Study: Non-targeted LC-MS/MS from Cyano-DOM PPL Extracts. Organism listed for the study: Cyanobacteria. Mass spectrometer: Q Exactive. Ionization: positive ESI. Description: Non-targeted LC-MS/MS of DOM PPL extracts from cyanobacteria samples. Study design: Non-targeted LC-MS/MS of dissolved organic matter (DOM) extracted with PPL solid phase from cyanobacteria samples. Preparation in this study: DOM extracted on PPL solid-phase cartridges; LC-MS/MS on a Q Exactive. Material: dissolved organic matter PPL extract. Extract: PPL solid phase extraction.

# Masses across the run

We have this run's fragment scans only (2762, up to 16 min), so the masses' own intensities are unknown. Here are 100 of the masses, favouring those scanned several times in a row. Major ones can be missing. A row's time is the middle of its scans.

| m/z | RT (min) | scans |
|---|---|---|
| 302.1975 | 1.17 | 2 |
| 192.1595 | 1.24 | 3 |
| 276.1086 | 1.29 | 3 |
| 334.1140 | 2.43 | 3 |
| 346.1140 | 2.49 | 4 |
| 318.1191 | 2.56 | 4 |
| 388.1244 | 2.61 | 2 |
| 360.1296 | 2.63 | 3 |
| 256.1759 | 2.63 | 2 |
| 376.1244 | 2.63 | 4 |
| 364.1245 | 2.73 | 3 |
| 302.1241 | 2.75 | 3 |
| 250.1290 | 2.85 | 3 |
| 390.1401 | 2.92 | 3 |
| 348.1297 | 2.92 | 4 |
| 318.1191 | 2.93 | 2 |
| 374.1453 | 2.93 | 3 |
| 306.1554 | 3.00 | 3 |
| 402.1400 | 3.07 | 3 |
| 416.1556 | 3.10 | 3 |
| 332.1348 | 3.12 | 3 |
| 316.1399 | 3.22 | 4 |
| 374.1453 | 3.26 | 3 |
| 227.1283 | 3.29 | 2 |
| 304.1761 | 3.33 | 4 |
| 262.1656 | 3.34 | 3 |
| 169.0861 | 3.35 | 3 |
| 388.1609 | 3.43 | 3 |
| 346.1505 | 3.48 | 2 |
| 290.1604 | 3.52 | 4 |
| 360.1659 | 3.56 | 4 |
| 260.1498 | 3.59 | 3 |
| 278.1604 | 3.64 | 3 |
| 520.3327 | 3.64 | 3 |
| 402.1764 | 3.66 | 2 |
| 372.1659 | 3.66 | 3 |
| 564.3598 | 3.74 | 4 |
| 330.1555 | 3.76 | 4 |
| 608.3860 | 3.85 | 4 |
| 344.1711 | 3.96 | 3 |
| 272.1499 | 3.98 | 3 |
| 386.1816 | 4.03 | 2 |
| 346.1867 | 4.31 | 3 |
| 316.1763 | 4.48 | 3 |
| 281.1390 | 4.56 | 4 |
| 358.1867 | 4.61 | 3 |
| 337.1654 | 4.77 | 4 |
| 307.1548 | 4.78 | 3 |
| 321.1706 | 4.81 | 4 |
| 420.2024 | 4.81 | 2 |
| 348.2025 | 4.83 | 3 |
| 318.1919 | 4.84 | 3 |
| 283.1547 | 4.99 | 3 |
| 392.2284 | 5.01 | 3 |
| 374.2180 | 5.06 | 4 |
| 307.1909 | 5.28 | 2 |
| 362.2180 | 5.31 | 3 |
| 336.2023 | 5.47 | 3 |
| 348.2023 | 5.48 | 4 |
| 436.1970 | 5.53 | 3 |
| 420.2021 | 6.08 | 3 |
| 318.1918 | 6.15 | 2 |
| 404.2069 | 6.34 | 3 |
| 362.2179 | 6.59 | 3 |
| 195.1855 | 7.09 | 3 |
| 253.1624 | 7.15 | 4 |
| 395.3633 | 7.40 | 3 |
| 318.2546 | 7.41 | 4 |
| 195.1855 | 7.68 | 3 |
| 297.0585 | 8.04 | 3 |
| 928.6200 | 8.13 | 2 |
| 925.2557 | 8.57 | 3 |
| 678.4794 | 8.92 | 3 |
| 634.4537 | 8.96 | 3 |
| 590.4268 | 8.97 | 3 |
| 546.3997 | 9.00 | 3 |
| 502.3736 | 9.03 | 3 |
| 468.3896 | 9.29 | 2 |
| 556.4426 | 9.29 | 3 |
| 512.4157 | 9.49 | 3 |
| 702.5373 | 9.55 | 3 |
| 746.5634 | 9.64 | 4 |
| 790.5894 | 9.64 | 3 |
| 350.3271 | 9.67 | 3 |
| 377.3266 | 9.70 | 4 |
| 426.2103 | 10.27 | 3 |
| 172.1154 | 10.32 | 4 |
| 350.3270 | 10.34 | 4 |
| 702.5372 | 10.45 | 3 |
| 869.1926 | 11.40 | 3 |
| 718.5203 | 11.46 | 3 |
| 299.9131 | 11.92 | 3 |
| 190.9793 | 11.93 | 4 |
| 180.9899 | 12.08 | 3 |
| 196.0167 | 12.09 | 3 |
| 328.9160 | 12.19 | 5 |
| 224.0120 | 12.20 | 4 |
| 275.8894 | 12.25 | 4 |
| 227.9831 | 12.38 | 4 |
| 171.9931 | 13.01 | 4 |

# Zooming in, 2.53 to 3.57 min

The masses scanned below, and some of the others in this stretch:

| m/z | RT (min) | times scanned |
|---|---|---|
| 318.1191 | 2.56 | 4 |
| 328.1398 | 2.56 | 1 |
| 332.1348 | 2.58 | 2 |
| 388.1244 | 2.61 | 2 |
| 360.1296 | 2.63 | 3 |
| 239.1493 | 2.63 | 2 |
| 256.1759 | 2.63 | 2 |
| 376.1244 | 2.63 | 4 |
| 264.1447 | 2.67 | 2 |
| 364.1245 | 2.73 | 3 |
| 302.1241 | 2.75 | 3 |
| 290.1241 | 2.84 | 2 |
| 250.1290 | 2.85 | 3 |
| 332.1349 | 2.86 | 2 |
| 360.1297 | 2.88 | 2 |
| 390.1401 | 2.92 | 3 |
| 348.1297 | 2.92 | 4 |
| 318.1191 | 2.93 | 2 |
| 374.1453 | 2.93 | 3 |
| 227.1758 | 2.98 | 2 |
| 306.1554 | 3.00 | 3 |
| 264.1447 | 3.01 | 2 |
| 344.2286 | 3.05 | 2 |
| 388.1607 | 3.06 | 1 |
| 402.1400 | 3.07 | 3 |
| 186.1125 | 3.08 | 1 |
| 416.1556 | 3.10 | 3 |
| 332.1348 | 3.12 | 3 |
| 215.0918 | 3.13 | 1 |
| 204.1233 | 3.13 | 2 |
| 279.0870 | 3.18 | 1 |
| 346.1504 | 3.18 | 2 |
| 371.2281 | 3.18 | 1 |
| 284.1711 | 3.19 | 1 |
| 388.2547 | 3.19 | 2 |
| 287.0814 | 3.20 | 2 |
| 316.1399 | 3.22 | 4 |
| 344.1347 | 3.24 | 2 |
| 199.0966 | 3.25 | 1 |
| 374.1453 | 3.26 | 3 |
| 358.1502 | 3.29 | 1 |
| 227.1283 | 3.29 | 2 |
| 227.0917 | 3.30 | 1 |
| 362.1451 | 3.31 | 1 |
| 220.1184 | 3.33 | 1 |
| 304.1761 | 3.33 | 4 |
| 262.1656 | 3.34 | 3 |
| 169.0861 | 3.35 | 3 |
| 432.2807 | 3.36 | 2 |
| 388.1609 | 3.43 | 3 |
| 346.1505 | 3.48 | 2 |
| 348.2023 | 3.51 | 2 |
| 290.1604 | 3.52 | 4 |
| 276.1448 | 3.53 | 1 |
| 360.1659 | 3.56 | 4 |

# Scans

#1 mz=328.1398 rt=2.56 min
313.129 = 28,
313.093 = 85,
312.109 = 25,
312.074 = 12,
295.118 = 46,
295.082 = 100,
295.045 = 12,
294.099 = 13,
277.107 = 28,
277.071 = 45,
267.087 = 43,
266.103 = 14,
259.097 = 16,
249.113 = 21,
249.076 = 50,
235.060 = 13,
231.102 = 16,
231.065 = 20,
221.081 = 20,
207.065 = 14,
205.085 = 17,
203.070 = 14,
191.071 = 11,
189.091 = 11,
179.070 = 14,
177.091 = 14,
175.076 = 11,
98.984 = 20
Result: Ion formula probably C15H22NO7+.

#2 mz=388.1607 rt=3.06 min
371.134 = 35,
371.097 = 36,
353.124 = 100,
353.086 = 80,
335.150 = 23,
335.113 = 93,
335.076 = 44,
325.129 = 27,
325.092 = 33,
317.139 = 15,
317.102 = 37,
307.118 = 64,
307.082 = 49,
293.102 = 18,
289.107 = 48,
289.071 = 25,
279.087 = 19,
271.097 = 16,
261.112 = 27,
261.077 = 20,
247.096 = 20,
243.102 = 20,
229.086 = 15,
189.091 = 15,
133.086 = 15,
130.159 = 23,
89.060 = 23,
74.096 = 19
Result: The ion is C17H26NO9+.
Fragment ions: 89.060 C4H9O2+; 133.086 C6H13O3+; 189.091 C12H13O2+ (loss of C5H13NO7); 229.086 C14H13O3+; 243.102 C15H15O3+; 247.096 C14H15O4+; 261.077 C14H13O5+; 261.112 C15H17O4+; 271.097 C16H15O4+; 279.087 C14H15O6+; 289.071 C15H13O6+; 289.107 C16H17O5+; 293.102 C15H17O6+; 307.082 C15H15O7+; 307.118 C16H19O6+; 317.102 C17H17O6+; 325.092 C15H17O8+; 325.129 C16H21O7+ (loss of CH5NO2); 335.113 C17H19O7+ (loss of 2 H2O + NH3); 353.124 C17H21O8+ (loss of H2O + NH3); 371.134 C17H23O9+ (loss of NH3)

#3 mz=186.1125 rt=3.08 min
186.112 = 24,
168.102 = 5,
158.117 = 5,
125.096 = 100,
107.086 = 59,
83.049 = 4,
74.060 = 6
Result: The ion is C9H16NO3+.
Fragment ions: 74.060 C3H8NO+ (loss of C6H8O2); 83.049 C5H7O+ (loss of C4H9NO2); 107.086 C8H11+ (loss of CH5NO3); 125.096 C8H13O+ (loss of CH3NO2); 158.117 C8H16NO2+ (loss of CO); 168.102 C9H14NO2+ (loss of H2O); 186.112 C9H16NO3+ precursor

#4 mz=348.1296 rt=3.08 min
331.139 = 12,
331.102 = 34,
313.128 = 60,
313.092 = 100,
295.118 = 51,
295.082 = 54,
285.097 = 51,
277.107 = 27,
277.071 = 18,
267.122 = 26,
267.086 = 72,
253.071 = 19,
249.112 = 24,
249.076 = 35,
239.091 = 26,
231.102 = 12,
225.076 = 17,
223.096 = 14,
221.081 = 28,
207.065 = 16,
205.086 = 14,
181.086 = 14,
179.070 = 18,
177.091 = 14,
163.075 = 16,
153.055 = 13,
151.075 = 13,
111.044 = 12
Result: Likely formula C14H18O9 ([M+NH4]+, ion C14H22NO9+).
Fragment ions: 111.044 C6H7O2+; 151.075 C9H11O2+ (loss of C5H11NO7); 153.055 C8H9O3+ (loss of C6H13NO6); 163.075 C10H11O2+ (loss of C4H11NO7); 177.091 C11H13O2+ (loss of C3H9NO7); 179.070 C10H11O3+ (loss of C4H11NO6); 181.086 C10H13O3+ (loss of C4H9NO6); 205.086 C12H13O3+; 207.065 C11H11O4+; 221.081 C12H13O4+; 223.096 C12H15O4+ (loss of C2H7NO5); 225.076 C11H13O5+ (loss of C3H9NO4); 239.091 C12H15O5+ (loss of C2H7NO4); 249.076 C13H13O5+; 253.071 C12H13O6+; 267.086 C13H15O6+; 277.071 C14H13O6+; 285.097 C13H17O7+ (loss of CH5NO2); 295.082 C14H15O7+ (loss of 2 H2O + NH3); 313.092 C14H17O8+ (loss of H2O + NH3); 331.102 C14H19O9+ (loss of NH3)

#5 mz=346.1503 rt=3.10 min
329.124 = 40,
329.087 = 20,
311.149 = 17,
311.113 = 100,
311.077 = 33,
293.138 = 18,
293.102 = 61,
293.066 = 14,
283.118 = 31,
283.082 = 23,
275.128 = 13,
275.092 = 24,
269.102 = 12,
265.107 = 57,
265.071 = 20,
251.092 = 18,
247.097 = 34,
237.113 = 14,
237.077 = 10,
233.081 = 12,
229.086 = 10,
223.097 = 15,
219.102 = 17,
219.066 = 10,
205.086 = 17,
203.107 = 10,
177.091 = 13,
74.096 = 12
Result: The ion is C15H24NO8+.
Fragment ions: 177.091 C11H13O2+ (loss of C4H11NO6); 203.107 C13H15O2+; 205.086 C12H13O3+; 219.066 C12H11O4+; 219.102 C13H15O3+; 223.097 C12H15O4+ (loss of C3H9NO4); 229.086 C14H13O3+; 233.081 C13H13O4+; 237.077 C12H13O5+; 237.113 C13H17O4+ (loss of C2H7NO4); 247.097 C14H15O4+; 251.092 C13H15O5+; 265.071 C13H13O6+; 265.107 C14H17O5+; 269.102 C13H17O6+ (loss of C2H7NO2); 275.092 C15H15O5+; 283.082 C13H15O7+; 283.118 C14H19O6+ (loss of CH5NO2); 293.102 C15H17O6+ (loss of 2 H2O + NH3); 311.113 C15H19O7+ (loss of H2O + NH3); 329.124 C15H21O8+ (loss of NH3)

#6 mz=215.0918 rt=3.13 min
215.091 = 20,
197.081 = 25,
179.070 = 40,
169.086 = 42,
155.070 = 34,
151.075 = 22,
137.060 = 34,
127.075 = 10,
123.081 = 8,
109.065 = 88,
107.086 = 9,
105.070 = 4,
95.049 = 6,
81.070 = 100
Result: Likely formula C10H14O5 ([M+H]+, ion C10H15O5+).
Fragment ions: 81.070 C6H9+ (loss of C4H6O5); 95.049 C6H7O+ (loss of C4H8O4); 105.070 C8H9+ (loss of C2H6O5); 107.086 C8H11+ (loss of C2H4O5); 109.065 C7H9O+ (loss of C3H6O4); 123.081 C8H11O+ (loss of C2H4O4); 127.075 C7H11O2+ (loss of C3H4O3); 137.060 C8H9O2+ (loss of C2H6O3); 151.075 C9H11O2+ (loss of CH2O2 + H2O); 155.070 C8H11O3+ (loss of C2H4O2); 169.086 C9H13O3+ (loss of CH2O2); 179.070 C10H11O3+ (loss of 2 H2O); 197.081 C10H13O4+ (loss of H2O); 215.091 C10H15O5+ precursor

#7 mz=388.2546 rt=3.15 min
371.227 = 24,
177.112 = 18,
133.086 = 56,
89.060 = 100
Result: [M+NH4]+ of C16H34O9: Octaethylene glycol, OCCOCCOCCOCCOCCOCCOCCOCCO.
Fragment ions: 89.060 C4H9O2+; 133.086 C6H13O3+; 177.112 C8H17O4+; 371.227 C16H35O9+ (loss of NH3)
Structure candidates for C16H34O9 [M+NH4]+, most likely first: Octaethylene glycol, OCCOCCOCCOCCOCCOCCOCCOCCO: 0.91; other: 0.09

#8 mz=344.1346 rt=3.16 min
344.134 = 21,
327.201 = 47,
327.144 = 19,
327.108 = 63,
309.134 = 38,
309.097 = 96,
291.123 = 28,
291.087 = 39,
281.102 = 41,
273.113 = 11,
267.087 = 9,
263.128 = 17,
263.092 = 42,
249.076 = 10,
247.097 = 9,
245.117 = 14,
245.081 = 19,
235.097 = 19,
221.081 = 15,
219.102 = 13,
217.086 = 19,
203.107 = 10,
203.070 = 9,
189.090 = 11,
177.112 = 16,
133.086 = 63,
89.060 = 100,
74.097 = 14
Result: Likely formula C15H18O8 ([M+NH4]+, ion C15H22NO8+).
Fragment ions: 89.060 C4H9O2+; 133.086 C6H13O3+; 177.112 C8H17O4+ (loss of C7H5NO4); 189.090 C12H13O2+ (loss of C3H9NO6); 203.070 C12H11O3+; 203.107 C13H15O2+ (loss of C2H7NO6); 217.086 C13H13O3+; 219.102 C13H15O3+ (loss of C2H7NO5); 221.081 C12H13O4+ (loss of C3H9NO4); 235.097 C13H15O4+ (loss of C2H7NO4); 245.081 C14H13O4+; 247.097 C14H15O4+; 249.076 C13H13O5+; 263.092 C14H15O5+; 267.087 C13H15O6+ (loss of C2H7NO2); 281.102 C14H17O6+ (loss of CH5NO2); 291.087 C15H15O6+ (loss of 2 H2O + NH3); 309.097 C15H17O7+ (loss of H2O + NH3); 327.108 C15H19O8+ (loss of NH3); 344.134 C15H22NO8+ precursor

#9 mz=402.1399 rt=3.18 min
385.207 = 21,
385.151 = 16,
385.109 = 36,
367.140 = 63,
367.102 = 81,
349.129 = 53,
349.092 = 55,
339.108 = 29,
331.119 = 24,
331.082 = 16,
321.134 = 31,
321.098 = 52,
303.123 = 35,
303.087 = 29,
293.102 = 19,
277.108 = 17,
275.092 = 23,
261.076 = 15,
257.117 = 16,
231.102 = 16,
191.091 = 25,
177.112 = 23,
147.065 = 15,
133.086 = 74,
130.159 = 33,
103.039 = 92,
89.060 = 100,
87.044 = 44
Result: Likely formula C17H20O10 ([M+NH4]+, ion C17H24NO10+).
Fragment ions: 87.044 C4H7O2+; 89.060 C4H9O2+; 103.039 C4H7O3+; 133.086 C6H13O3+; 147.065 C6H11O4+; 177.112 C8H17O4+; 191.091 C8H15O5+; 231.102 C14H15O3+ (loss of C3H9NO7); 257.117 C16H17O3+; 261.076 C14H13O5+; 275.092 C15H15O5+; 277.108 C15H17O5+ (loss of C2H7NO5); 293.102 C15H17O6+ (loss of C2H7NO4); 303.087 C16H15O6+; 321.098 C16H17O7+; 331.082 C17H15O7+; 339.108 C16H19O8+ (loss of CH5NO2); 349.092 C17H17O8+ (loss of 2 H2O + NH3); 367.102 C17H19O9+ (loss of H2O + NH3)

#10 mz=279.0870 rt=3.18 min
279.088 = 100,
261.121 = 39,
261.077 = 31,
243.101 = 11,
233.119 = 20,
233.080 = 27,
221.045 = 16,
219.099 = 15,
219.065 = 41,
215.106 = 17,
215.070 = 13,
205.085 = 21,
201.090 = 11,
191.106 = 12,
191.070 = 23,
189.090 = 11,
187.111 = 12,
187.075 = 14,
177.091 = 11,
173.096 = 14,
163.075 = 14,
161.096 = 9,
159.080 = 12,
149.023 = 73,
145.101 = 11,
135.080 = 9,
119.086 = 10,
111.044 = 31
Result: The ion is C14H15O6+.
Fragment ions: 111.044 C6H7O2+ (loss of C8H8O4); 119.086 C9H11+ (loss of C5H4O6); 135.080 C9H11O+ (loss of C5H4O5); 145.101 C11H13+ (loss of C3H2O6); 149.023 C8H5O3+ (loss of C6H10O3); 159.080 C11H11O+ (loss of C3H4O5); 161.096 C11H13O+ (loss of C3H2O5); 163.075 C10H11O2+ (loss of C4H4O4); 173.096 C12H13O+ (loss of C2H2O5); 177.091 C11H13O2+ (loss of C3H2O4); 187.075 C12H11O2+ (loss of C2H4O4); 191.070 C11H11O3+ (loss of C3H4O3); 191.106 C12H15O2+ (loss of C2O4); 205.085 C12H13O3+ (loss of C2H2O3); 215.070 C13H11O3+ (loss of CH2O2 + H2O); 219.065 C12H11O4+ (loss of C2H4O2); 221.045 C11H9O5+ (loss of C3H6O); 261.077 C14H13O5+ (loss of H2O); 279.088 C14H15O6+ precursor

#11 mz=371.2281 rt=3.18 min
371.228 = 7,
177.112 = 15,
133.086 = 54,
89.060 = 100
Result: Comes out with scan 7, and the two masses fit one molecule, C16H34O9, as [M+NH4]+ there and [M+H]+ here. [M+H]+ of C16H34O9: Octaethylene glycol, OCCOCCOCCOCCOCCOCCOCCOCCO.
Fragment ions: 89.060 C4H9O2+; 133.086 C6H13O3+; 177.112 C8H17O4+ (loss of C8H18O5); 371.228 C16H35O9+ precursor
Structure candidates for C16H34O9 [M+H]+, most likely first: Octaethylene glycol, OCCOCCOCCOCCOCCOCCOCCOCCO: 0.92; other: 0.08

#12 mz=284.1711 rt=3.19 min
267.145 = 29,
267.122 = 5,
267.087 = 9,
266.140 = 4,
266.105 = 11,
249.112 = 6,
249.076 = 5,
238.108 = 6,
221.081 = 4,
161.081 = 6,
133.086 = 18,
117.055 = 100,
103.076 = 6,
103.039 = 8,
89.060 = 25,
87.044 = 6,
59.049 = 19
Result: Likely formula C11H22O7 ([M+NH4]+, ion C11H26NO7+).
Fragment ions: 59.049 C3H7O+; 87.044 C4H7O2+; 89.060 C4H9O2+ (loss of C7H17NO5); 103.039 C4H7O3+; 103.076 C5H11O2+ (loss of C6H15NO5); 117.055 C5H9O3+; 133.086 C6H13O3+ (loss of C5H13NO4); 267.145 C11H23O7+ (loss of NH3)

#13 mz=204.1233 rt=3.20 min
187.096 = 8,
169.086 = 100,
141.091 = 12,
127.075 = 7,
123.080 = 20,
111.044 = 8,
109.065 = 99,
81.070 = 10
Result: The ion is C9H18NO4+.
Fragment ions: 81.070 C6H9+ (loss of C3H9NO4); 109.065 C7H9O+; 111.044 C6H7O2+; 123.080 C8H11O+; 127.075 C7H11O2+ (loss of C2H7NO2); 141.091 C8H13O2+ (loss of CH5NO2); 169.086 C9H13O3+ (loss of H2O + NH3); 187.096 C9H15O4+ (loss of NH3)

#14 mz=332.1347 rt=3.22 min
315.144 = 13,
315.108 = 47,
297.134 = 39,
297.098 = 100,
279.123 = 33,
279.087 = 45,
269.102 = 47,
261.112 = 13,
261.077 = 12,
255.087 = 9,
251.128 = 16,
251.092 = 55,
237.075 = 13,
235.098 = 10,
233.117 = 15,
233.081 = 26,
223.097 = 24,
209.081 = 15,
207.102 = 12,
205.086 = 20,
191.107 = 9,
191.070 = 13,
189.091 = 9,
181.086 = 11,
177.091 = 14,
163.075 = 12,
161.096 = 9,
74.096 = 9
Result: Likely formula C14H18O8 ([M+NH4]+, ion C14H22NO8+).
Fragment ions: 161.096 C11H13O+ (loss of C3H9NO7); 163.075 C10H11O2+ (loss of C4H11NO6); 177.091 C11H13O2+ (loss of C3H9NO6); 181.086 C10H13O3+ (loss of C4H9NO5); 189.091 C12H13O2+; 191.070 C11H11O3+; 191.107 C12H15O2+ (loss of C2H7NO6); 205.086 C12H13O3+; 207.102 C12H15O3+ (loss of C2H7NO5); 209.081 C11H13O4+ (loss of C3H9NO4); 223.097 C12H15O4+ (loss of C2H7NO4); 233.081 C13H13O4+; 235.098 C13H15O4+; 237.075 C12H13O5+; 251.092 C13H15O5+; 255.087 C12H15O6+ (loss of C2H7NO2); 261.077 C14H13O5+; 269.102 C13H17O6+ (loss of CH5NO2); 279.087 C14H15O6+ (loss of 2 H2O + NH3); 297.098 C14H17O7+ (loss of H2O + NH3); 315.108 C14H19O8+ (loss of NH3)

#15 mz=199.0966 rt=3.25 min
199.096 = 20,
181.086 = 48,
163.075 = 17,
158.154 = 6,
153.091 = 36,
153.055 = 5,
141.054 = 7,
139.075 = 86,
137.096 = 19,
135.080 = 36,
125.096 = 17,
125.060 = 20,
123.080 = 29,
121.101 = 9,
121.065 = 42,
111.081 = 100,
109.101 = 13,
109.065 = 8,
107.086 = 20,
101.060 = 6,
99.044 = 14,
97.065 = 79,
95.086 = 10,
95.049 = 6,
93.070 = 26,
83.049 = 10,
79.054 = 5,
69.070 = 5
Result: The ion is C10H15O4+.
Fragment ions: 69.070 C5H9+ (loss of C5H6O4); 79.054 C6H7+ (loss of C4H8O4); 83.049 C5H7O+ (loss of C5H8O3); 93.070 C7H9+ (loss of C3H6O4); 95.049 C6H7O+ (loss of C4H8O3); 95.086 C7H11+ (loss of C3H4O4); 97.065 C6H9O+ (loss of C4H6O3); 99.044 C5H7O2+ (loss of C5H8O2); 101.060 C5H9O2+ (loss of C5H6O2); 107.086 C8H11+ (loss of C2H4O4); 109.065 C7H9O+ (loss of C3H6O3); 109.101 C8H13+ (loss of C2H2O4); 111.081 C7H11O+ (loss of C3H4O3); 121.065 C8H9O+ (loss of C2H6O3); 121.101 C9H13+ (loss of CH2O4); 123.080 C8H11O+ (loss of C2H4O3); 125.060 C7H9O2+ (loss of C3H6O2); 125.096 C8H13O+ (loss of C2H2O3); 135.080 C9H11O+ (loss of CH2O2 + H2O); 137.096 C9H13O+ (loss of CH2O3); 139.075 C8H11O2+ (loss of C2H4O2); 141.054 C7H9O3+ (loss of C3H6O); 153.055 C8H9O3+ (loss of C2H6O); 153.091 C9H13O2+ (loss of CH2O2); 163.075 C10H11O2+ (loss of 2 H2O); 181.086 C10H13O3+ (loss of H2O); 199.096 C10H15O4+ precursor

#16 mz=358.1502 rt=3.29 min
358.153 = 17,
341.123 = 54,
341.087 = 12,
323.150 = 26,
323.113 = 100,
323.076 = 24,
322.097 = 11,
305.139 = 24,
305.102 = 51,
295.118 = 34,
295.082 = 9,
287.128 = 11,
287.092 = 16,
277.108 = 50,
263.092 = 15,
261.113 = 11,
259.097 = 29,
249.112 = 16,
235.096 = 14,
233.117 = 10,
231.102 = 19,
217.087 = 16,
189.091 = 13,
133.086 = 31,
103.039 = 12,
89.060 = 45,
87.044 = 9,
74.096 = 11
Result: The ion is C16H24NO8+.
Fragment ions: 87.044 C4H7O2+; 89.060 C4H9O2+; 103.039 C4H7O3+; 133.086 C6H13O3+; 189.091 C12H13O2+ (loss of C4H11NO6); 217.087 C13H13O3+; 231.102 C14H15O3+; 233.117 C14H17O3+ (loss of C2H7NO5); 235.096 C13H15O4+ (loss of C3H9NO4); 249.112 C14H17O4+ (loss of C2H7NO4); 259.097 C15H15O4+; 261.113 C15H17O4+; 263.092 C14H15O5+; 277.108 C15H17O5+; 287.092 C16H15O5+; 295.082 C14H15O7+; 295.118 C15H19O6+ (loss of CH5NO2); 305.102 C16H17O6+ (loss of 2 H2O + NH3); 323.113 C16H19O7+ (loss of H2O + NH3); 341.123 C16H21O8+ (loss of NH3); 358.153 C16H24NO8+ precursor

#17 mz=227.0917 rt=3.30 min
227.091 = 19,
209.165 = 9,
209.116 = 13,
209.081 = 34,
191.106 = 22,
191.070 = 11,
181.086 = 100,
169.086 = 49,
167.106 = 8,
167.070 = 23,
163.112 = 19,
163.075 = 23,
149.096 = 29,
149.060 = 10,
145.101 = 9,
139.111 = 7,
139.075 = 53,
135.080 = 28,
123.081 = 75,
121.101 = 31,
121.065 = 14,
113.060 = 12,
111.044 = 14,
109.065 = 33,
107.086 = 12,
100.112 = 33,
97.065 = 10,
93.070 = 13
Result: The ion is C11H15O5+.
Fragment ions: 93.070 C7H9+ (loss of C4H6O5); 97.065 C6H9O+ (loss of C5H6O4); 107.086 C8H11+ (loss of C3H4O5); 109.065 C7H9O+ (loss of C4H6O4); 111.044 C6H7O2+ (loss of C5H8O3); 113.060 C6H9O2+ (loss of C5H6O3); 121.065 C8H9O+ (loss of C3H6O4); 121.101 C9H13+ (loss of C2H2O5); 123.081 C8H11O+ (loss of C3H4O4); 135.080 C9H11O+ (loss of C2H4O4); 139.075 C8H11O2+ (loss of C3H4O3); 139.111 C9H15O+ (loss of C2O4); 149.060 C9H9O2+ (loss of C2H6O3); 149.096 C10H13O+ (loss of CH2O4); 163.075 C10H11O2+ (loss of CH2O2 + H2O); 167.070 C9H11O3+ (loss of C2H4O2); 169.086 C9H13O3+ (loss of C2H2O2); 181.086 C10H13O3+ (loss of CH2O2); 191.070 C11H11O3+ (loss of 2 H2O); 209.081 C11H13O4+ (loss of H2O); 227.091 C11H15O5+ precursor

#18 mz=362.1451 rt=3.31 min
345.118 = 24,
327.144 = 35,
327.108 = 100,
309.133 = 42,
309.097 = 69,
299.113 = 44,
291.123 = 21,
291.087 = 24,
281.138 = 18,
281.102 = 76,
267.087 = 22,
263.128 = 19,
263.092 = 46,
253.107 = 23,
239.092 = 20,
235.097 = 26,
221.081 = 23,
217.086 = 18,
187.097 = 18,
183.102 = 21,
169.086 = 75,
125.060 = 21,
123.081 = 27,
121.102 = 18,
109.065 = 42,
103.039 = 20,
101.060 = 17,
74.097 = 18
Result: The ion is C15H24NO9+.
Fragment ions: 101.060 C5H9O2+; 103.039 C4H7O3+; 109.065 C7H9O+; 121.102 C9H13+; 123.081 C8H11O+; 125.060 C7H9O2+; 169.086 C9H13O3+ (loss of C6H11NO6); 183.102 C10H15O3+ (loss of C5H9NO6); 187.097 C9H15O4+ (loss of C6H9NO5); 217.086 C13H13O3+; 221.081 C12H13O4+; 235.097 C13H15O4+; 239.092 C12H15O5+ (loss of C3H9NO4); 253.107 C13H17O5+ (loss of C2H7NO4); 263.092 C14H15O5+; 267.087 C13H15O6+; 281.102 C14H17O6+; 291.087 C15H15O6+; 299.113 C14H19O7+ (loss of CH5NO2); 309.097 C15H17O7+ (loss of 2 H2O + NH3); 327.108 C15H19O8+ (loss of H2O + NH3); 345.118 C15H21O9+ (loss of NH3)

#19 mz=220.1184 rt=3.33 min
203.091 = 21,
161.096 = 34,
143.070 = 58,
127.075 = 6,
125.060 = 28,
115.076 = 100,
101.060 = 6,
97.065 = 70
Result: The ion is C9H18NO5+.
Fragment ions: 97.065 C6H9O+ (loss of C3H9NO4); 101.060 C5H9O2+ (loss of C4H9NO3); 115.076 C6H11O2+ (loss of C3H7NO3); 125.060 C7H9O2+; 127.075 C7H11O2+ (loss of C2H7NO3); 143.070 C7H11O3+ (loss of C2H7NO2); 203.091 C9H15O5+ (loss of NH3)

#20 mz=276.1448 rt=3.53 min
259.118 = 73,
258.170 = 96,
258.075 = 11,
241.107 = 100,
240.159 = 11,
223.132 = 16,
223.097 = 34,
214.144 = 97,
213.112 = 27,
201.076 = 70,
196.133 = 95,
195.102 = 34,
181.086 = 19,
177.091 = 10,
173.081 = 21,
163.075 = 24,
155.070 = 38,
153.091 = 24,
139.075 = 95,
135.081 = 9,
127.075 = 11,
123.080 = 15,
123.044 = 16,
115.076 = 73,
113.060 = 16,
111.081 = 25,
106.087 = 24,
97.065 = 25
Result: The ion is C12H22NO6+.
Fragment ions: 97.065 C6H9O+ (loss of C6H13NO5); 111.081 C7H11O+ (loss of C5H11NO5); 113.060 C6H9O2+ (loss of C6H13NO4); 115.076 C6H11O2+ (loss of C6H11NO4); 123.044 C7H7O2+; 123.080 C8H11O+ (loss of C4H11NO5); 127.075 C7H11O2+ (loss of C5H11NO4); 135.081 C9H11O+; 139.075 C8H11O2+ (loss of C4H11NO4); 153.091 C9H13O2+ (loss of C3H9NO4); 155.070 C8H11O3+ (loss of C4H11NO3); 163.075 C10H11O2+; 173.081 C8H13O4+ (loss of C4H9NO2); 177.091 C11H13O2+; 181.086 C10H13O3+; 195.102 C11H15O3+; 196.133 C11H18NO2+ (loss of CH4O4); 201.076 C9H13O5+ (loss of C3H9NO); 213.112 C11H17O4+ (loss of CH5NO2); 214.144 C11H20NO3+ (loss of CH2O3); 223.097 C12H15O4+ (loss of 2 H2O + NH3); 241.107 C12H17O5+ (loss of H2O + NH3); 259.118 C12H19O6+ (loss of NH3)

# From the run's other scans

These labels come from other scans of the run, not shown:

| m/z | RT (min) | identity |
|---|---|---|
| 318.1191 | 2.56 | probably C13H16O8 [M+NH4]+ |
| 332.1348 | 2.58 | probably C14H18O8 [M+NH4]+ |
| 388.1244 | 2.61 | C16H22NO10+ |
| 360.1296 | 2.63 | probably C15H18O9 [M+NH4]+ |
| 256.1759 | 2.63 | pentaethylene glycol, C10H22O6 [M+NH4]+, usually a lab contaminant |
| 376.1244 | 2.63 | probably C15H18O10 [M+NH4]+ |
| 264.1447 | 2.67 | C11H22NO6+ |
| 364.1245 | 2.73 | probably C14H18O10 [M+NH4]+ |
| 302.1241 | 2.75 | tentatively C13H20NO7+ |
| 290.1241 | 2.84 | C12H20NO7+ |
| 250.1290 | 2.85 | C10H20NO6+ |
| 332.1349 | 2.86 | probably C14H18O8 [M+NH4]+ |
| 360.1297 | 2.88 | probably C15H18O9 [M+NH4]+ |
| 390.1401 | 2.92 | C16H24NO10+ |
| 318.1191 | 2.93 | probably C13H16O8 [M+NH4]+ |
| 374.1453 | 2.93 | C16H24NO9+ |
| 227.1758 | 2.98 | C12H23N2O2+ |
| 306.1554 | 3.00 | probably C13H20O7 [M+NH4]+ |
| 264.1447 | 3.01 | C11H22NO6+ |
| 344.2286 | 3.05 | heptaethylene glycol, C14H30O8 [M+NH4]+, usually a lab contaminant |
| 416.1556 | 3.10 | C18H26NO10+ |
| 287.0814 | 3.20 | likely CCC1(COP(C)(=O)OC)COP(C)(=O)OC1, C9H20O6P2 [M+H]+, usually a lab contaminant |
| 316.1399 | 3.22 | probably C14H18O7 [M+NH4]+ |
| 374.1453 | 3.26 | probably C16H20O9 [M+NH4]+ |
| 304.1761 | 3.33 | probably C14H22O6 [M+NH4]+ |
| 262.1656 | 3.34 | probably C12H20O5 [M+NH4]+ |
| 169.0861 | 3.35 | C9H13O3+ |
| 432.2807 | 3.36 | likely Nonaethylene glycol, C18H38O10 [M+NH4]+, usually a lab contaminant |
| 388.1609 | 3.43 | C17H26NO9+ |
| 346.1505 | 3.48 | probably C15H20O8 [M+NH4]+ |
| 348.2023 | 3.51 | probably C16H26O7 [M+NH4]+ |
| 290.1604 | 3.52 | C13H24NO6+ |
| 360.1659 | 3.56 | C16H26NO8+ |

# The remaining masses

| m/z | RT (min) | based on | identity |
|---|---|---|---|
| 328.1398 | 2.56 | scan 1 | tentatively C15H22NO7+ |
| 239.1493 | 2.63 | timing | probably [M+H]+ of the molecule that gives 256.1759 (pentaethylene glycol), usually a lab contaminant |
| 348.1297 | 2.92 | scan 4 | probably C14H18O9 [M+NH4]+ |
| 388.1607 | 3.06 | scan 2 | C17H26NO9+ |
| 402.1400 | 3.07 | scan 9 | probably C17H20O10 [M+NH4]+ |
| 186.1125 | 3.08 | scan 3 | C9H16NO3+ |
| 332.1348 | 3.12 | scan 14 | probably C14H18O8 [M+NH4]+ |
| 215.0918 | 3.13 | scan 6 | probably C10H14O5 [M+H]+ |
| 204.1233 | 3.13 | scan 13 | C9H18NO4+ |
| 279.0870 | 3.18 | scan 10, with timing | probably [M+H-2H2O]+ of the molecule that gives 332.1348 (C14H18O8) |
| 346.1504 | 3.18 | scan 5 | C15H24NO8+ |
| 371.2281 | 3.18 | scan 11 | Octaethylene glycol, C16H34O9 [M+H]+, usually a lab contaminant |
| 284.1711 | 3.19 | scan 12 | probably C11H22O7 [M+NH4]+, in a PEG-type series, so probably a contaminant |
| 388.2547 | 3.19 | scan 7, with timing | probably [M+NH4]+ of the molecule that gives 371.2281 (Octaethylene glycol), usually a lab contaminant |
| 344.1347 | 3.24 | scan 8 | probably C15H18O8 [M+NH4]+ |
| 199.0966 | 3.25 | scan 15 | C10H15O4+ |
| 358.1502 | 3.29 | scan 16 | C16H24NO8+ |
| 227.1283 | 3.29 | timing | probably [M+H-H2O]+ of the molecule that gives 262.1656 (C12H20O5) |
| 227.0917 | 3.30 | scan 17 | C11H15O5+ |
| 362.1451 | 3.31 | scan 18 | C15H24NO9+ |
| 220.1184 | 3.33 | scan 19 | C9H18NO5+ |
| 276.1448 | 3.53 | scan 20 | C12H22NO6+ |

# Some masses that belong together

- At 2.63 min, 2 masses probably come from one molecule, pentaethylene glycol (C10H22O6), usually a lab contaminant: 256.1759 [M+NH4]+ and 239.1493 [M+H]+.
- At 3.12 min, 2 masses probably come from one molecule, C14H18O8: 332.1348 [M+NH4]+ and 279.0870 [M+H-2H2O]+.
- At 3.18 min, 2 masses probably come from one molecule, Octaethylene glycol (C16H34O9), usually a lab contaminant: 371.2281 [M+H]+ and 388.2547 [M+NH4]+.
- At 3.34 min, 2 masses probably come from one molecule, C12H20O5: 262.1656 [M+NH4]+ and 227.1283 [M+H-H2O]+.